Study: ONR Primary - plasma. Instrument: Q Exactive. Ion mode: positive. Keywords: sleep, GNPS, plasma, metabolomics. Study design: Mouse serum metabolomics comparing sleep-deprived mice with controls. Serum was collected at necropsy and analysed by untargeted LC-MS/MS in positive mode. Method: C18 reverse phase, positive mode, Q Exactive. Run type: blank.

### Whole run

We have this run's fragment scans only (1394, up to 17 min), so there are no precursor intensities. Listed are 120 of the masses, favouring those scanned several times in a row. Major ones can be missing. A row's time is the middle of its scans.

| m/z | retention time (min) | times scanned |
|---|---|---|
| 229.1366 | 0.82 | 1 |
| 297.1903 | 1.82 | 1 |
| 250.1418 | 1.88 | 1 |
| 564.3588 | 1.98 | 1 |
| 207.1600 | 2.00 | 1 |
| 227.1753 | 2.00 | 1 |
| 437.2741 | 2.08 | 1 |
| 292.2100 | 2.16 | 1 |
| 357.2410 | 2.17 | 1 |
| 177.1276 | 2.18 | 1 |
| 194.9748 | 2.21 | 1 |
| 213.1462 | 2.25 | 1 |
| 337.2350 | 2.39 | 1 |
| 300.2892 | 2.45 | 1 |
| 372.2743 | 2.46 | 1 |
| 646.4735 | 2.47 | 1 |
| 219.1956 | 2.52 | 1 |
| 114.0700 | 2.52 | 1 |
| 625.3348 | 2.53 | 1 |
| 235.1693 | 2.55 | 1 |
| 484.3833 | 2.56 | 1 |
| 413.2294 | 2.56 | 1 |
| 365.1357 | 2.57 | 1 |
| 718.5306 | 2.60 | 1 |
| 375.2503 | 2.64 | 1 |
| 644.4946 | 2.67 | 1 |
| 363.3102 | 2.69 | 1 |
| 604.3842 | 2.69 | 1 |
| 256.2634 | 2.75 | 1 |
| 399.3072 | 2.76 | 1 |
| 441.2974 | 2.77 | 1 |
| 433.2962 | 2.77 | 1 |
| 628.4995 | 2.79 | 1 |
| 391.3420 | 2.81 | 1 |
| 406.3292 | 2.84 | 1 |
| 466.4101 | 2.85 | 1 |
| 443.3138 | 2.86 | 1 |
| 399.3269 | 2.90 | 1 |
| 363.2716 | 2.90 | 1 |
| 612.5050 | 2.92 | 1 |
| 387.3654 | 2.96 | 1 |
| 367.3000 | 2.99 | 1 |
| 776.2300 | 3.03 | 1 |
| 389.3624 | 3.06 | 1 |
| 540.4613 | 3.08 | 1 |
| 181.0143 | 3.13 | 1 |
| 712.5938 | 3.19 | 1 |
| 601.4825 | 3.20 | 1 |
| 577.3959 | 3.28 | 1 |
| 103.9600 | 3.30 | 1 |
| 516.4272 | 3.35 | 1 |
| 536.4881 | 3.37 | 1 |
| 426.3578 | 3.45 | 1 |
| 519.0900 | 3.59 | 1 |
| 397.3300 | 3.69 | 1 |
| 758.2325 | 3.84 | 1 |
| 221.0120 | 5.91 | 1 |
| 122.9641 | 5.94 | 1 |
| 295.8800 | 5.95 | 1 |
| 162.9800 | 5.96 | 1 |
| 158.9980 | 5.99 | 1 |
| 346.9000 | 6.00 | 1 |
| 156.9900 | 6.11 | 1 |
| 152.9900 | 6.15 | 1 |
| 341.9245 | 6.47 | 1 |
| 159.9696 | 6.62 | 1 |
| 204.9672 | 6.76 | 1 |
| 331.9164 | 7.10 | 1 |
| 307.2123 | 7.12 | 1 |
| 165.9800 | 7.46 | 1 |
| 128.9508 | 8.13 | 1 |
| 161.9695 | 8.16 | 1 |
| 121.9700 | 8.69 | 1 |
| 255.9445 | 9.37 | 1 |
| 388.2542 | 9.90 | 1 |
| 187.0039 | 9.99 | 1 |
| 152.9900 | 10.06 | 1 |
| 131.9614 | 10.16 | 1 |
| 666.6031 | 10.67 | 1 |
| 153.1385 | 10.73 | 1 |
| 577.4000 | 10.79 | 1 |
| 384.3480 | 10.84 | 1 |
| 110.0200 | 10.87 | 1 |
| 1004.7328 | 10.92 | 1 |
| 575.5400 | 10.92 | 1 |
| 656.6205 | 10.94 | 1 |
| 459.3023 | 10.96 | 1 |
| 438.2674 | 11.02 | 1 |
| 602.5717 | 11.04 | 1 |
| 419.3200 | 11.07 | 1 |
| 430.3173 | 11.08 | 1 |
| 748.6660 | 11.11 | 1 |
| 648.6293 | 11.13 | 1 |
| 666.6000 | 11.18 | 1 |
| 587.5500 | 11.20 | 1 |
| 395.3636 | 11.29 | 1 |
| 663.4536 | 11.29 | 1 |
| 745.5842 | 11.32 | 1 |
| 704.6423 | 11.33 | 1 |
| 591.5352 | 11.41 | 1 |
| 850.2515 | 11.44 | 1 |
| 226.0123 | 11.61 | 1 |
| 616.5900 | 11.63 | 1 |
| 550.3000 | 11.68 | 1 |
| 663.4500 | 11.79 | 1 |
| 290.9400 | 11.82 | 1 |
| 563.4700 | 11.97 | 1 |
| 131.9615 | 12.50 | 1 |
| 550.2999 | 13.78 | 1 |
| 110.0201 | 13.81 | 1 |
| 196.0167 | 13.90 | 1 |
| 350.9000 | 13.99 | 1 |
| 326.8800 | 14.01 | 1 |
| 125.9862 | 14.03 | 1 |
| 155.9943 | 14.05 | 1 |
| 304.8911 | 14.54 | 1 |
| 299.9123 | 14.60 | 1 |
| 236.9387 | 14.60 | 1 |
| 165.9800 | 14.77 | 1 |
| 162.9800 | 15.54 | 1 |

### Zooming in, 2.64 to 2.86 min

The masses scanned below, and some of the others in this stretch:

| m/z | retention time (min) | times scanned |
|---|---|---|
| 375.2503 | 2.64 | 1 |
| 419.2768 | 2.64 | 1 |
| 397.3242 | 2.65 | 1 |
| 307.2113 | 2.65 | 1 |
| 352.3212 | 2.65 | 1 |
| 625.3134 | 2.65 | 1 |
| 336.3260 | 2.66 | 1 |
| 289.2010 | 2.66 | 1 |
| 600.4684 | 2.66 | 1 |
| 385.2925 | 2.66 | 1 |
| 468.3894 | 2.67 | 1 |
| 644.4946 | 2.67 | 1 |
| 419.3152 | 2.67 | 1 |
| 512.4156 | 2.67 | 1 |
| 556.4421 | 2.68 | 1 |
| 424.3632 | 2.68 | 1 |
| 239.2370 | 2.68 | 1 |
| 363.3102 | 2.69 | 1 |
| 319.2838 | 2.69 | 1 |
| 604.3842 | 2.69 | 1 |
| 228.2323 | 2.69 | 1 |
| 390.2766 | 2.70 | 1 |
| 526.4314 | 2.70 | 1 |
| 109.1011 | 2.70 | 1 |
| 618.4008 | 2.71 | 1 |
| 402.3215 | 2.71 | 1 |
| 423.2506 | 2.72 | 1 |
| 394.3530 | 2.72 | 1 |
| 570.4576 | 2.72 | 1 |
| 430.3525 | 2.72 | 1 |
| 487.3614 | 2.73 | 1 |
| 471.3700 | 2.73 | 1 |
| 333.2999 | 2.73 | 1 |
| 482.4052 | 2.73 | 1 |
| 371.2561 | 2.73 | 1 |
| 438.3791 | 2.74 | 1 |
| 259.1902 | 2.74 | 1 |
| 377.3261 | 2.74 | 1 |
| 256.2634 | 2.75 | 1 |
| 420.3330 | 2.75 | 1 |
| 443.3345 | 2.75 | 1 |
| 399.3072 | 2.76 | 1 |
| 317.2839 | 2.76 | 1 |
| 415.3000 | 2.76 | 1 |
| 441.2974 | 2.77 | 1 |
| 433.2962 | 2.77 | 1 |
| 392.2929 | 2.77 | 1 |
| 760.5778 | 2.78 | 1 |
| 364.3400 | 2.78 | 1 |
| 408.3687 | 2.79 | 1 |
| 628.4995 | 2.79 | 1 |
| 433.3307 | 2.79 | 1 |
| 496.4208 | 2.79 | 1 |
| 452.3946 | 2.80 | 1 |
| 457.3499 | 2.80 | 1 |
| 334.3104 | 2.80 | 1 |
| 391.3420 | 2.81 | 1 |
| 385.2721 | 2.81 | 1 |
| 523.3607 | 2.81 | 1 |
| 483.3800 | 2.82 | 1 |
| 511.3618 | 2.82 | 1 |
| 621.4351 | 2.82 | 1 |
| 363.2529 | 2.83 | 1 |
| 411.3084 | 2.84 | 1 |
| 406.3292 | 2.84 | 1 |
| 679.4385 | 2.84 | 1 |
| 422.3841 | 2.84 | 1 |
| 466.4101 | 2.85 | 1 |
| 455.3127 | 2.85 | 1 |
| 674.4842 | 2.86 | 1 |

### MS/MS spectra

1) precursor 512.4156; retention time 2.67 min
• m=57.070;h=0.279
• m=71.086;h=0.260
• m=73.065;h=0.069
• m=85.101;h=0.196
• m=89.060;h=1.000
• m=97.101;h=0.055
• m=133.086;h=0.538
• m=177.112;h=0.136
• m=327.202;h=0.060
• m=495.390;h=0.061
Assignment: Tentatively Dodecylheptaglycol, CCCCCCCCCCCCOCCOCCOCCOCCOCCOCCOCCO or a related isomer (C26H54O8, [M+NH4]+). Estimated probability 0.53. Class: Organooxygen compounds.
Possible structures for C26H54O8 [M+NH4]+ (probability):
Dodecylheptaglycol, CCCCCCCCCCCCOCCOCCOCCOCCOCCOCCOCCO 0.33
none of these 0.67

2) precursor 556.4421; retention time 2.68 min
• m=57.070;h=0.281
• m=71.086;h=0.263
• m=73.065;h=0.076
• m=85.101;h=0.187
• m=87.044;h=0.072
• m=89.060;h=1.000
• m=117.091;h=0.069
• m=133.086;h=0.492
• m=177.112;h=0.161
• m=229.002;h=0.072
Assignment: Tentatively Octaethylene glycol monododecyl ether, CCCCCCCCCCCCOCCOCCOCCOCCOCCOCCOCCOCCO or a related isomer (C28H58O9, [M+NH4]+). Estimated probability 0.53. Class: Organooxygen compounds.
Possible structures for C28H58O9 [M+NH4]+ (probability):
Octaethylene glycol monododecyl ether, CCCCCCCCCCCCOCCOCCOCCOCCOCCOCCOCCOCCO 0.42
none of these 0.58

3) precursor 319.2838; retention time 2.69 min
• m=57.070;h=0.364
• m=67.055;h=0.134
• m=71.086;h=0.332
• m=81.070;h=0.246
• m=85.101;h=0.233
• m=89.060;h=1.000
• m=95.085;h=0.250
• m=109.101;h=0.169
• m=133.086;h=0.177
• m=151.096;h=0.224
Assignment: Tentative: Triethylene Glycol Monododecyl Ether (C18H38O4, [M+H]+), CCCCCCCCCCCCOCCOCCOCCO, or a close isomer. Chain isomers are possible.

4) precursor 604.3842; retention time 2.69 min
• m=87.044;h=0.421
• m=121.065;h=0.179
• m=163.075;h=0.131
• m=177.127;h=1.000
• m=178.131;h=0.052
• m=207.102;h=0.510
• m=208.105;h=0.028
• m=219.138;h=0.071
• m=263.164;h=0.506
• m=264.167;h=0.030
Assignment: Likely Cc1cc(CCC(=O)OCCOCCOCCOC(=O)CCc2cc(C)c(O)c(C(C)(C)C)c2)cc(C(C)(C)C)c1O (C34H50O8, [M+NH4]+). Estimated probability 0.85.
Possible structures for C34H50O8 [M+NH4]+ (probability):
Cc1cc(CCC(=O)OCCOCCOCCOC(=O)CCc2cc(C)c(O)c(C(C)(C)C)c2)cc(C(C)(C)C)c1O 0.85
none of these 0.15

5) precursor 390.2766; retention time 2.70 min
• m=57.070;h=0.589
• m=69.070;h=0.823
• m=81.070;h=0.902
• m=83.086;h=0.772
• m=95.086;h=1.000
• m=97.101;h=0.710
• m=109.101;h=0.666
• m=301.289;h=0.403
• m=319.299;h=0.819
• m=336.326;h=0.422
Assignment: Tentative composition C22H41KNO2+. Another ion of the same compound would help confirm this. Estimated probability 0.80.

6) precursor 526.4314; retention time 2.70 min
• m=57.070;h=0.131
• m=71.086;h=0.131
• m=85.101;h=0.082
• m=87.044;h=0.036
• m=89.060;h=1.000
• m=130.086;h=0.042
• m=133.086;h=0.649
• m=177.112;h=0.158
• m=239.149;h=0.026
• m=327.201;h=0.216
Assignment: Ion C27H60NO8+, likely [M+NH4]+ of C27H56O8; structure open. Estimated probability 0.97. Class: Organooxygen compounds.
Possible structures for C27H56O8 [M+NH4]+ (probability):
CCCCCCCCCCCCCOCCOCCOCCOCCOCCOCCOCCO 0.19
CCCCCCCCCCCC(C)OCCOCCOCCOCCOCCOCCOCCO (in silico) 0.10
none of these 0.71

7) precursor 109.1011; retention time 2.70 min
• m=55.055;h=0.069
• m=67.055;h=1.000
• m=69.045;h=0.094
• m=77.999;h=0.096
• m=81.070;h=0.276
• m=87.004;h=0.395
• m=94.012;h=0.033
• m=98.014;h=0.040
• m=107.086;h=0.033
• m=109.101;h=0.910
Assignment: Composition C8H13+; not identified further. Possibly formed in the source. Estimated probability 1.00.

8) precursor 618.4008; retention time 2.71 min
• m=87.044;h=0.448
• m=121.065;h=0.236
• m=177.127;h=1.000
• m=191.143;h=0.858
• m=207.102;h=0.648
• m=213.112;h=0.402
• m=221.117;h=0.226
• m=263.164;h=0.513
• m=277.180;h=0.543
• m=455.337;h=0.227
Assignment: Ion C35H56NO8+, likely [M+NH4]+ of C35H52O8; structure open. Estimated probability 0.90.
Possible structures for C35H52O8 [M+NH4]+ (probability):
COc1c(C)cc(CCC(=O)OCCOCCOCCOC(=O)CCc2cc(C)c(O)c(C(C)(C)C)c2)cc1C(C)(C)C 0.06
CCC(C)(C)c1cc(CCC(=O)OCCOCCOCCOC(=O)CCc2cc(C)c(O)c(C(C)(C)C)c2)cc(C)c1O (in silico) 0.05
Cc1cc(CCC(=O)OCCOCCOCCOC(=O)CCc2cc(C(C)(C)C)c(O)c(C)c2C)cc(C(C)(C)C)c1O (in silico) 0.03
none of these 0.86

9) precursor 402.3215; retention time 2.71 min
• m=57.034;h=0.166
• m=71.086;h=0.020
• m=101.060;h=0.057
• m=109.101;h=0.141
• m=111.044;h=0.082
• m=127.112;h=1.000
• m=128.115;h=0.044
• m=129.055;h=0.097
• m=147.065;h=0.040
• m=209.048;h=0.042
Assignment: Tentative composition C22H44NO5+. Estimated probability 0.85.

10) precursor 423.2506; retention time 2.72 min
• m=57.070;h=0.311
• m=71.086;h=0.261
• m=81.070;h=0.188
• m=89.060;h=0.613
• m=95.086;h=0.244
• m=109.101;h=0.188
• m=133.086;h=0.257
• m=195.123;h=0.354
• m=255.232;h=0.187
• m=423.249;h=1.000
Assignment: Ion C22H40KO5+, likely [M+K]+ of C22H40O5; structure open. Another ion of the same compound would help confirm this. Estimated probability 0.76.

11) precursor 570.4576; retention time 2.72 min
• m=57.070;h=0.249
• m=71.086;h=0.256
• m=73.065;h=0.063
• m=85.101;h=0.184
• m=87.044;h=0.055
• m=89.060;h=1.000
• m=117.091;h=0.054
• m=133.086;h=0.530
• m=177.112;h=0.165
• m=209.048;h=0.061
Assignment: Tentatively CCCCCCCCCCCCCOCCOCCOCCOCCOCCOCCOCCOCCO or a related isomer (C29H60O9, [M+NH4]+). Estimated probability 0.52. Class: Organooxygen compounds.
Possible structures for C29H60O9 [M+NH4]+ (probability):
CCCCCCCCCCCCCOCCOCCOCCOCCOCCOCCOCCOCCO 0.41
CC(C)CCCCCCCCCCOCCOCCOCCOCCOCCOCCOCCOCCO 0.10
none of these 0.49

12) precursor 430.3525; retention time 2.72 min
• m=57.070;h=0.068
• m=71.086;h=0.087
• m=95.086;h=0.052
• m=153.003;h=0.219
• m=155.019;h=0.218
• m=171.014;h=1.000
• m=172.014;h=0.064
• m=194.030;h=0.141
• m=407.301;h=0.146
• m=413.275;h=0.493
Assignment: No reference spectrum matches. No formula scored well. Small ions: 95.086 C7H11+, 71.086 C5H11+, 57.070 C4H9+.

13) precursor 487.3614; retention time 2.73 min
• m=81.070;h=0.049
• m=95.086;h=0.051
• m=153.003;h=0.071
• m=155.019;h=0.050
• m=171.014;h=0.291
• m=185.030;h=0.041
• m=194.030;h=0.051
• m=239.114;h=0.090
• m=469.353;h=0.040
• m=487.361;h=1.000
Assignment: Composition C25H52NaO7+; not identified further. Another ion of the same compound would help confirm this.

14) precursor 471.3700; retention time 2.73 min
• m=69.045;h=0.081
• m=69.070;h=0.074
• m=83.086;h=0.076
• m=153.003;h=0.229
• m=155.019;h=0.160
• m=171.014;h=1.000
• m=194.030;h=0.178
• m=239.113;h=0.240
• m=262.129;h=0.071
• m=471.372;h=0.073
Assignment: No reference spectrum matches. No formula scored well. Small ions: 83.086 C6H11+, 69.070 C5H9+, 69.045 C3H5N2+.

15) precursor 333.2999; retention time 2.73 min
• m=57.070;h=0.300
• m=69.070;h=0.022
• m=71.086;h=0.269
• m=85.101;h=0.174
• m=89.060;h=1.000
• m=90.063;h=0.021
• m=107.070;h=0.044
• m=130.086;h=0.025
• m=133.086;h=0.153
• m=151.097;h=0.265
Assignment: Tentatively 2-[2-(2-tridecoxyethoxy)ethoxy]ethanol, CCCCCCCCCCCCCOCCOCCOCCO or a related isomer (C19H40O4, [M+H]+). Estimated probability 0.52. Class: Organooxygen compounds.
Possible structures for C19H40O4 [M+H]+ (probability):
2-[2-(2-tridecoxyethoxy)ethoxy]ethanol, CCCCCCCCCCCCCOCCOCCOCCO 0.38
2-[2-[2-(11-methyldodecoxy)ethoxy]ethoxy]ethanol, CC(C)CCCCCCCCCCOCCOCCOCCO 0.04
none of these 0.58

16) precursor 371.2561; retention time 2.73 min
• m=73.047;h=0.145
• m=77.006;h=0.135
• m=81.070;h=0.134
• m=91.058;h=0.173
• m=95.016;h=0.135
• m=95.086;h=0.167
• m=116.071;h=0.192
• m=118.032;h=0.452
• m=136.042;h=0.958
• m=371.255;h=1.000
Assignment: Comes out with scan 15, and the two masses fit one molecule, C19H40O4, as [M+H]+ there and [M+K]+ here. The ion is then C19H40KO4+.

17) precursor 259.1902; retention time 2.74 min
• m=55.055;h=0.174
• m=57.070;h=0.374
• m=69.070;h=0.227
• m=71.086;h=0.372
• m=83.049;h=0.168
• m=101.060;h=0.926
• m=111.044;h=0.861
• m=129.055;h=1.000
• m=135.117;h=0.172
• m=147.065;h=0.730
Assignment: [M+H]+ of C14H26O4; probably Mono(2-ethylhexyl) adipate, CCCCC(CC)COC(=O)CCCCC(=O)O or a near isomer. Estimated probability 0.79.
Possible structures for C14H26O4 [M+H]+ (probability):
Mono(2-ethylhexyl) adipate, CCCCC(CC)COC(=O)CCCCC(=O)O 0.39
Diisobutyl adipate, CC(C)COC(=O)CCCCC(=O)OCC(C)C 0.04
none of these 0.57

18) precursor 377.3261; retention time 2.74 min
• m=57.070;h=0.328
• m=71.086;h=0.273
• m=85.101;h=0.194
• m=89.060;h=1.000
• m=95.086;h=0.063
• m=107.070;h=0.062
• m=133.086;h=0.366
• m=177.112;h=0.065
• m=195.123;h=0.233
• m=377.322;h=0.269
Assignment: Tentatively 2-[2-[2-(2-tridecoxyethoxy)ethoxy]ethoxy]ethanol, CCCCCCCCCCCCCOCCOCCOCCOCCO or a related isomer (C21H44O5, [M+H]+). Estimated probability 0.52. Class: Organooxygen compounds.
Possible structures for C21H44O5 [M+H]+ (probability):
2-[2-[2-(2-tridecoxyethoxy)ethoxy]ethoxy]ethanol, CCCCCCCCCCCCCOCCOCCOCCOCCO 0.39
none of these 0.61

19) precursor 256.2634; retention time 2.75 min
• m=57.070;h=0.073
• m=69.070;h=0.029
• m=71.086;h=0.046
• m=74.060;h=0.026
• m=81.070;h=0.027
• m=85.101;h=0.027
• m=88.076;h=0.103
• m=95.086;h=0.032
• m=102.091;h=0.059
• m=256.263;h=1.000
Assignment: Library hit: Palmitamide; C16H33NO; [M+H]+; CCCCCCCCCCCCCCCC(N)=O. Lipid shorthand: FA 16:0 amide. Branching and double-bond position are not determined by this spectrum.

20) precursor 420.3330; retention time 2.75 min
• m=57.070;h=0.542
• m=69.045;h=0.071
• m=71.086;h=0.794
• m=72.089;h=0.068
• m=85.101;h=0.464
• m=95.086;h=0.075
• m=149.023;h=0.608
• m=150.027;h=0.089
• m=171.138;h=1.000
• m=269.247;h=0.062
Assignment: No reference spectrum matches. No formula scored well. Small ions: 171.138 C10H19O2+, 95.086 C7H11+, 85.101 C6H13+, 71.086 C5H11+, 57.070 C4H9+.

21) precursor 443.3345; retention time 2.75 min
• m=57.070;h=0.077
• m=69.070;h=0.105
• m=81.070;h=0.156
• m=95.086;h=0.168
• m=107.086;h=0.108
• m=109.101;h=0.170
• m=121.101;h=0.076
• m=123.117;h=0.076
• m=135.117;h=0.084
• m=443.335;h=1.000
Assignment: Ion C23H48NaO6+, likely [M+Na]+ of C23H48O6; structure open. Estimated probability 0.92. Class: Organooxygen compounds. Another ion of the same compound would help confirm this.

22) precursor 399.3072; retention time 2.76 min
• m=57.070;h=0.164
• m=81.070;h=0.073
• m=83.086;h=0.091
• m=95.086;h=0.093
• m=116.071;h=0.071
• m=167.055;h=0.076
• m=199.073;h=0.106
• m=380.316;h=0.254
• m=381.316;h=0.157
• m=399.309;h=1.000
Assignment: Appears at about the same time as scan 18, and together they fit one molecule, C21H44O5, as [M+H]+ there and [M+Na]+ here. Without that clue: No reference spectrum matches. No formula scored well. Small ions: 116.071 C5H10NO2+, 95.086 C7H11+, 83.086 C6H11+, 81.070 C6H9+, 57.070 C4H9+.

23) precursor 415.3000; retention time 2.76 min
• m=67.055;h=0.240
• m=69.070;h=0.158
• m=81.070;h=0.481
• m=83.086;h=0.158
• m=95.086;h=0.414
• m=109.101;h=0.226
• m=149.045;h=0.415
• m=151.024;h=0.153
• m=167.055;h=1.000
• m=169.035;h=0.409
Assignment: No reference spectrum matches. No formula scored well. Small ions: 149.045 C5H9O5+, 109.101 C8H13+, 95.086 C7H11+, 81.070 C6H9+, 67.055 C5H7+.

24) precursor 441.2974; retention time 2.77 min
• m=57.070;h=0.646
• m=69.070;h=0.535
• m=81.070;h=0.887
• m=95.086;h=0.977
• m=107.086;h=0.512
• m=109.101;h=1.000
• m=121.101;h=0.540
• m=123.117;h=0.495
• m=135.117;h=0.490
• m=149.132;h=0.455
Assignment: Composition C28H41O4+; not identified further. Estimated probability 0.94.

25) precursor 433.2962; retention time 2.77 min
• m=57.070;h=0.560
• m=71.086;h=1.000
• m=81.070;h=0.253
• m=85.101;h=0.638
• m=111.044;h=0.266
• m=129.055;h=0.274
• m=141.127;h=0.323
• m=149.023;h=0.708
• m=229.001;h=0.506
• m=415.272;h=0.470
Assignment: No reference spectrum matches. Ranked ion formulas (unconfirmed): C26H41O5+ 0.19. Small ions: 141.127 C9H17O+, 129.055 C6H9O3+, 85.101 C6H13+, 71.086 C5H11+, 57.070 C4H9+.

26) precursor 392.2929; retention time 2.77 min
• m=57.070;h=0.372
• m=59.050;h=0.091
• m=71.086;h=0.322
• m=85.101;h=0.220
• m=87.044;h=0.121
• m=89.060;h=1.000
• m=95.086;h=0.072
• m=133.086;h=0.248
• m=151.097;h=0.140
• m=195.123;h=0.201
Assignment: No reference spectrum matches. No formula scored well. Small ions: 133.086 C6H13O3+, 89.060 C4H9O2+, 85.101 C6H13+, 71.086 C5H11+, 57.070 C4H9+.

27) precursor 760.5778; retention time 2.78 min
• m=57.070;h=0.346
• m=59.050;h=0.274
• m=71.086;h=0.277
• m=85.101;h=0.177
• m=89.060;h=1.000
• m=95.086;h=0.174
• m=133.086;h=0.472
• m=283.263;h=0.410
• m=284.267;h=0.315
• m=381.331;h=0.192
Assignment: Tentatively CCCCCCCCCCCCCCOCCOCCOCCOCCOCCOCCOCCOCCOCCOCCOCCOCCO or a related isomer (C38H78O13, [M+NH4]+). Estimated probability 0.51.
Possible structures for C38H78O13 [M+NH4]+ (probability):
CCCCCCCCCCCCCCOCCOCCOCCOCCOCCOCCOCCOCCOCCOCCOCCOCCO 0.39
CCCCCCCCCCCCCCCCOC(O)COCCOCCOCCOCCOCCOCCOCCOCCOCCOCCO 0.04
CCCCCCCCOCCOCCOCCOCCOCCOCCOCCOCCOCCOCCOCCOCCOCCCCCC 0.04
CCCCCCCCCCCCCCCCOCCOCCOCCOCCOCC(O)COCC(O)COCCOCCOCCOCCO 0.03
none of these 0.50

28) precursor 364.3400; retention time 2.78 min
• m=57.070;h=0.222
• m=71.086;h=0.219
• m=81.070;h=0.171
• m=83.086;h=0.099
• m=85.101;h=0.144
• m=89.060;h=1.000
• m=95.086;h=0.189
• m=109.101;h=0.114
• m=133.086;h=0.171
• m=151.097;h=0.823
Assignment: Ion C20H46NO4+, likely [M+NH4]+ of C20H42O4; structure open. Estimated probability 0.72.
Possible structures for C20H42O4 [M+NH4]+ (probability):
2-[2-(2-tetradecoxyethoxy)ethoxy]ethanol, CCCCCCCCCCCCCCOCCOCCOCCO 0.51
2-[2-(2-tetradecan-2-yloxyethoxy)ethoxy]ethanol, CCCCCCCCCCCCC(C)OCCOCCOCCO 0.05
none of these 0.44

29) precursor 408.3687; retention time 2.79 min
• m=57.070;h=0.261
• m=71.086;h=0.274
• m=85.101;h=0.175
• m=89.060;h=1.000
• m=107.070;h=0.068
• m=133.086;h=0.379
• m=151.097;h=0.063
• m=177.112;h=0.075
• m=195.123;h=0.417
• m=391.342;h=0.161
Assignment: Tentatively 2-[2-[2-(2-tetradecoxyethoxy)ethoxy]ethoxy]ethanol, CCCCCCCCCCCCCCOCCOCCOCCOCCO or a related isomer (C22H46O5, [M+NH4]+). Estimated probability 0.52.
Possible structures for C22H46O5 [M+NH4]+ (probability):
2-[2-[2-(2-tetradecoxyethoxy)ethoxy]ethoxy]ethanol, CCCCCCCCCCCCCCOCCOCCOCCOCCO 0.40
none of these 0.60

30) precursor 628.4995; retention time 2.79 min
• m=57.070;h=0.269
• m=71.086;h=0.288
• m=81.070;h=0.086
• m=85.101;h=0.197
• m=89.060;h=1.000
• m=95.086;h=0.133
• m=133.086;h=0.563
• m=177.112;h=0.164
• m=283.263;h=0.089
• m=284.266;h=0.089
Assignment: Composition C32H70NO10+; not identified further. Estimated probability 0.99. Class: Organooxygen compounds.

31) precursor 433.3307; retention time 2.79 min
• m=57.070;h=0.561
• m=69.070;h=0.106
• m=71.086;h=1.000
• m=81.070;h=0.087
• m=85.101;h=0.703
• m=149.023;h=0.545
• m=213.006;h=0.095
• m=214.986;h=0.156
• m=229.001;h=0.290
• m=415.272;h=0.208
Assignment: Tentatively CCCCCCCCCCOC(=O)c1ccccc1C(=O)OCCC(C)CC(C)(C)C or a related isomer (C27H44O4, [M+H]+). Estimated probability 0.52. Class: Benzene and substituted derivatives.

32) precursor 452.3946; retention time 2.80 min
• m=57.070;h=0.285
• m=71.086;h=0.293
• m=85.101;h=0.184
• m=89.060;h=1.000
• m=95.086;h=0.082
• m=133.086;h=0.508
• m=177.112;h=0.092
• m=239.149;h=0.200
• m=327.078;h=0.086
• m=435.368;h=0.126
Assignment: Tentatively CCCCCCCCCCCCCCOCCOCCOCCOCCOCCO or a related isomer (C24H50O6, [M+NH4]+). Estimated probability 0.52. Class: Organooxygen compounds.
Possible structures for C24H50O6 [M+NH4]+ (probability):
CCCCCCCCCCCCCCOCCOCCOCCOCCOCCO 0.40
none of these 0.60

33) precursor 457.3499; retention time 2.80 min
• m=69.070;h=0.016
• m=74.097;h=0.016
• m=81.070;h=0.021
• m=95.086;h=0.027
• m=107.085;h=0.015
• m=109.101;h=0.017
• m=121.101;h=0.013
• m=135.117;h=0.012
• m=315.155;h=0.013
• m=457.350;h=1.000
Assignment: Elutes with scan 32, and the two masses fit one molecule, C24H50O6, as [M+NH4]+ there and [M+Na]+ here. Tentatively CCCCCCCCCCCCCCOCCOCCOCCOCCOCCO or a related isomer (C24H50O6, [M+Na]+). Another ion of the same compound would help confirm this. Estimated probability 0.54.

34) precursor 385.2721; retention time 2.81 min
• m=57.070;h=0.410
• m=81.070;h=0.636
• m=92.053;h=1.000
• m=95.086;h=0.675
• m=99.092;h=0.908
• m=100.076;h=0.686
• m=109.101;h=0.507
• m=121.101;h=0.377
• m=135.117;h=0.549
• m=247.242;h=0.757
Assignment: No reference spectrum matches. No formula scored well. Small ions: 135.117 C10H15+, 100.076 C5H10NO+, 99.092 C5H11N2+, 95.086 C7H11+, 81.070 C6H9+.

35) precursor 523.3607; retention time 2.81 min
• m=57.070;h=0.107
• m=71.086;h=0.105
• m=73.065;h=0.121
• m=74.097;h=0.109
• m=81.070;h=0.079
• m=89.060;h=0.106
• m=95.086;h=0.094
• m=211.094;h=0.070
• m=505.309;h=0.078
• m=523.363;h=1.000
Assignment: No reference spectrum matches. No formula scored well. Small ions: 89.060 C4H9O2+, 74.097 C4H12N+, 73.065 C4H9O+, 71.086 C5H11+, 57.070 C4H9+.

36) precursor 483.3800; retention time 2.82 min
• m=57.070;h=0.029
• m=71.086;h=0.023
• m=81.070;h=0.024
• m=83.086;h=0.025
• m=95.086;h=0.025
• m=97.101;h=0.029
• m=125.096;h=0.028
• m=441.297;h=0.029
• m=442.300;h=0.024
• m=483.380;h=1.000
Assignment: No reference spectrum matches. No formula scored well. Small ions: 125.096 C8H13O+, 97.101 C7H13+, 95.086 C7H11+, 83.086 C6H11+, 57.070 C4H9+.

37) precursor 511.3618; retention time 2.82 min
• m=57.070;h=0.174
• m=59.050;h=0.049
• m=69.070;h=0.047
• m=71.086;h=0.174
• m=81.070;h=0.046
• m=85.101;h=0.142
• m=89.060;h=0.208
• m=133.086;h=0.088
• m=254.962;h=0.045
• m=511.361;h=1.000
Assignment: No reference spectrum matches. No formula scored well. Small ions: 133.086 C6H13O3+, 89.060 C4H9O2+, 85.101 C6H13+, 71.086 C5H11+, 57.070 C4H9+.

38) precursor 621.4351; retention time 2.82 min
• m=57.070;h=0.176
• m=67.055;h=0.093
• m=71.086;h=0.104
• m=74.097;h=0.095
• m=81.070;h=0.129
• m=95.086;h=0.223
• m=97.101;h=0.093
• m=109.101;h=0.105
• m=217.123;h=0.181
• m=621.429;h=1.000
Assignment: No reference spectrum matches. No formula scored well. Small ions: 109.101 C8H13+, 95.086 C7H11+, 81.070 C6H9+, 71.086 C5H11+, 57.070 C4H9+.

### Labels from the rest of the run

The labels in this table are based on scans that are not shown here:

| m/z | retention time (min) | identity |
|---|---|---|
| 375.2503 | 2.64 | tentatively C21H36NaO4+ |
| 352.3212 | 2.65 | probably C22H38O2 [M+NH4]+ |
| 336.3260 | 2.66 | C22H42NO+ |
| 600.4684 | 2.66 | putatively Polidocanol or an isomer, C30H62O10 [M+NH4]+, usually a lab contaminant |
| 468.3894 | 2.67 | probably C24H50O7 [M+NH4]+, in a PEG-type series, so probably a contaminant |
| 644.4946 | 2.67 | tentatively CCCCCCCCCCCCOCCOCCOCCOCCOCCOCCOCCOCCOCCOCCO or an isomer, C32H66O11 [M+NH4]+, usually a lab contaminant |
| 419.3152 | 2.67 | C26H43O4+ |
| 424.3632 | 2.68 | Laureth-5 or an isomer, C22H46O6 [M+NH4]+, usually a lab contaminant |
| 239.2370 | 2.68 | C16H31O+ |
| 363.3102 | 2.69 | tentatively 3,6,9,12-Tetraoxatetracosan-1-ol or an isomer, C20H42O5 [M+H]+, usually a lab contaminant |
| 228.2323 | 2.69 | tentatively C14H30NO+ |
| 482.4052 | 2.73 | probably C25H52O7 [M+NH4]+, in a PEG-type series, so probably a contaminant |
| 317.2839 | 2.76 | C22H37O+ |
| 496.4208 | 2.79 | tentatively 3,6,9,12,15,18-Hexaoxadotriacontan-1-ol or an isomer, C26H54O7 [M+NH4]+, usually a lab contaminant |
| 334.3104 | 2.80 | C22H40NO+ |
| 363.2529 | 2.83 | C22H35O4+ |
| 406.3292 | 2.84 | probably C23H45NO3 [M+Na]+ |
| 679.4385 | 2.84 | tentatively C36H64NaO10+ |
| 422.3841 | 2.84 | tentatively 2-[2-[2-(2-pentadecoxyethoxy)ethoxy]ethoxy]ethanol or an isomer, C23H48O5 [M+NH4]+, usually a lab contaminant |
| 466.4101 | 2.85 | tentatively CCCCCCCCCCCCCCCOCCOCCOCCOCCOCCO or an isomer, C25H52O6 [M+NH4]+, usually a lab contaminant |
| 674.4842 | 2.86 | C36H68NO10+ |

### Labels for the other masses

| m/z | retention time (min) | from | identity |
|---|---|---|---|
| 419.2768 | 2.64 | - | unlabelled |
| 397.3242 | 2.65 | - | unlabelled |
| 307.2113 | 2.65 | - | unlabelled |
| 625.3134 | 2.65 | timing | probably [M+K]+ of the molecule that gives 604.3842 (C34H50O8), usually a lab contaminant |
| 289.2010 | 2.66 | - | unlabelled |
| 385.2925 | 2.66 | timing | probably [M+Na]+ of the molecule that gives 363.3102 (tentatively 3,6,9,12-Tetraoxatetracosan-1-ol or an isomer), usually a lab contaminant |
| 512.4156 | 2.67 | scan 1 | tentatively Dodecylheptaglycol or an isomer, C26H54O8 [M+NH4]+, usually a lab contaminant |
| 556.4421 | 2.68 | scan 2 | tentatively Octaethylene glycol monododecyl ether or an isomer, C28H58O9 [M+NH4]+, usually a lab contaminant |
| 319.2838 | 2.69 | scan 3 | tentatively Triethylene Glycol Monododecyl Ether or an isomer, C18H38O4 [M+H]+, usually a lab contaminant |
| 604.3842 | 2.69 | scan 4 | likely Cc1cc(CCC(=O)OCCOCCOCCOC(=O)CCc2cc(C)c(O)c(C(C)(C)C)c2)cc(C(C)(C)C)c1O, C34H50O8 [M+NH4]+, usually a lab contaminant |
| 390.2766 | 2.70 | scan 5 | tentatively C22H41KNO2+ |
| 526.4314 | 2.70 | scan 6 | probably C27H56O8 [M+NH4]+, in a PEG-type series, so probably a contaminant |
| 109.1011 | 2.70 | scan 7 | C8H13+ |
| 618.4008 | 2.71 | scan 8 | probably C35H52O8 [M+NH4]+ |
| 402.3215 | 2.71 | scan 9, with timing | probably [M+NH4]+ of the molecule that gives 423.2506 (C22H40O5) |
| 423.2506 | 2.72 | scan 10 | probably C22H40O5 [M+K]+ |
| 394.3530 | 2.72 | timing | probably [M+NH4]+ of the molecule that gives 377.3261 (C21H44O5), usually a lab contaminant |
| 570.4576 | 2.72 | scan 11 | tentatively CCCCCCCCCCCCCOCCOCCOCCOCCOCCOCCOCCOCCO or an isomer, C29H60O9 [M+NH4]+, usually a lab contaminant |
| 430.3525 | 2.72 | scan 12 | unlabelled |
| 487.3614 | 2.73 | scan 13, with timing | probably [M+Na]+ of the molecule that gives 482.4052 (C25H52O7), in a PEG-type series, so probably a contaminant |
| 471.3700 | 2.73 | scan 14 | unlabelled |
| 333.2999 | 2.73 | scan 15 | tentatively 2-[2-(2-tridecoxyethoxy)ethoxy]ethanol or an isomer, C19H40O4 [M+H]+, usually a lab contaminant |
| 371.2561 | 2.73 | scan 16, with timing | probably [M+K]+ of the molecule that gives 333.2999 (tentatively 2-[2-(2-tridecoxyethoxy)ethoxy]ethanol or an isomer), usually a lab contaminant |
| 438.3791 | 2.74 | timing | probably [M+NH4]+ of the molecule that gives 443.3345 (C23H48O6) |
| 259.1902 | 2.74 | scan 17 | likely Mono(2-ethylhexyl) adipate or an isomer, C14H26O4 [M+H]+, usually a lab contaminant |
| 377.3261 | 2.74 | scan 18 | tentatively 2-[2-[2-(2-tridecoxyethoxy)ethoxy]ethoxy]ethanol or an isomer, C21H44O5 [M+H]+, usually a lab contaminant |
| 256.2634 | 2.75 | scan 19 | putatively Palmitamide or an isomer, C16H33NO [M+H]+, usually a lab contaminant |
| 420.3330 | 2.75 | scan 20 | unlabelled |
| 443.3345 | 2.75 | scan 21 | probably C23H48O6 [M+Na]+ |
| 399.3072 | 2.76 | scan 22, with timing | probably [M+Na]+ of the molecule that gives 377.3261 (C21H44O5), usually a lab contaminant |
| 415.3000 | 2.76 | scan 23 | unlabelled |
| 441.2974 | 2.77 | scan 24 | C28H41O4+ |
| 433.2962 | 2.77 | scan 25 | unlabelled |
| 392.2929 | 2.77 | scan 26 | unlabelled |
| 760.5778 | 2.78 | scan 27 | tentatively CCCCCCCCCCCCCCOCCOCCOCCOCCOCCOCCOCCOCCOCCOCCOCCOCCO or an isomer, C38H78O13 [M+NH4]+, usually a lab contaminant |
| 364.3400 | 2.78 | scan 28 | probably C20H42O4 [M+NH4]+ |
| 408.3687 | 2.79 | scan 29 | tentatively 2-[2-[2-(2-tetradecoxyethoxy)ethoxy]ethoxy]ethanol or an isomer, C22H46O5 [M+NH4]+, usually a lab contaminant |
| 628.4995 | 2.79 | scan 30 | C32H70NO10+ |
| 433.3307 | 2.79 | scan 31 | tentatively CCCCCCCCCCOC(=O)c1ccccc1C(=O)OCCC(C)CC(C)(C)C or an isomer, C27H44O4 [M+H]+, usually a lab contaminant |
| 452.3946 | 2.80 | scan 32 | tentatively CCCCCCCCCCCCCCOCCOCCOCCOCCOCCO or an isomer, C24H50O6 [M+NH4]+, usually a lab contaminant |
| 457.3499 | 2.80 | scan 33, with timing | probably [M+Na]+ of the molecule that gives 452.3946 (tentatively CCCCCCCCCCCCCCOCCOCCOCCOCCOCCO or an isomer), usually a lab contaminant |
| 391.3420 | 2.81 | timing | probably [M+H]+ of the molecule that gives 408.3687 (C22H46O5), usually a lab contaminant |
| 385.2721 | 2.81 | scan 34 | unlabelled |
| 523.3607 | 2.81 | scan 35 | unlabelled |
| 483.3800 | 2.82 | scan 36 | unlabelled |
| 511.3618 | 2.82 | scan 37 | unlabelled |
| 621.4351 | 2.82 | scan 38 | unlabelled |
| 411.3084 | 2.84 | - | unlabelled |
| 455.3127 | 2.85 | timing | probably [M+Na]+ of the molecule that gives 433.3307 (C27H44O4), usually a lab contaminant |

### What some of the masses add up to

- At 2.69 min, 2 masses probably come from one molecule, tentatively 3,6,9,12-Tetraoxatetracosan-1-ol or an isomer (C20H42O5), usually a lab contaminant: 363.3102 [M+H]+ and 385.2925 [M+Na]+.
- At 2.69 min, 2 masses probably come from one molecule, likely Cc1cc(CCC(=O)OCCOCCOCCOC(=O)CCc2cc(C)c(O)c(C(C)(C)C)c2)cc(C(C)(C)C)c1O (C34H50O8), usually a lab contaminant: 604.3842 [M+NH4]+ and 625.3134 [M+K]+.
- At 2.72 min, 2 masses probably come from one molecule, C22H40O5: 423.2506 [M+K]+ and 402.3215 [M+NH4]+.
- At 2.73 min, 2 masses probably come from one molecule, tentatively 2-[2-(2-tridecoxyethoxy)ethoxy]ethanol or an isomer (C19H40O4), usually a lab contaminant: 333.2999 [M+H]+ and 371.2561 [M+K]+.
- At 2.73 min, 2 masses probably come from one molecule, C25H52O7, in a PEG-type series, so probably a contaminant: 482.4052 [M+NH4]+ and 487.3614 [M+Na]+.
- At 2.74 min, 3 masses probably come from one molecule, tentatively 2-[2-[2-(2-tridecoxyethoxy)ethoxy]ethoxy]ethanol or an isomer (C21H44O5), usually a lab contaminant: 377.3261 [M+H]+, 399.3072 [M+Na]+ and 394.3530 [M+NH4]+.
- At 2.75 min, 2 masses probably come from one molecule, C23H48O6: 443.3345 [M+Na]+ and 438.3791 [M+NH4]+.
- At 2.79 min, 2 masses probably come from one molecule, tentatively 2-[2-[2-(2-tetradecoxyethoxy)ethoxy]ethoxy]ethanol or an isomer (C22H46O5), usually a lab contaminant: 408.3687 [M+NH4]+ and 391.3420 [M+H]+.
- At 2.79 min, 2 masses probably come from one molecule, tentatively CCCCCCCCCCOC(=O)c1ccccc1C(=O)OCCC(C)CC(C)(C)C or an isomer (C27H44O4), usually a lab contaminant: 433.3307 [M+H]+ and 455.3127 [M+Na]+.
- At 2.80 min, 2 masses probably come from one molecule, tentatively CCCCCCCCCCCCCCOCCOCCOCCOCCOCCO or an isomer (C24H50O6), usually a lab contaminant: 452.3946 [M+NH4]+ and 457.3499 [M+Na]+.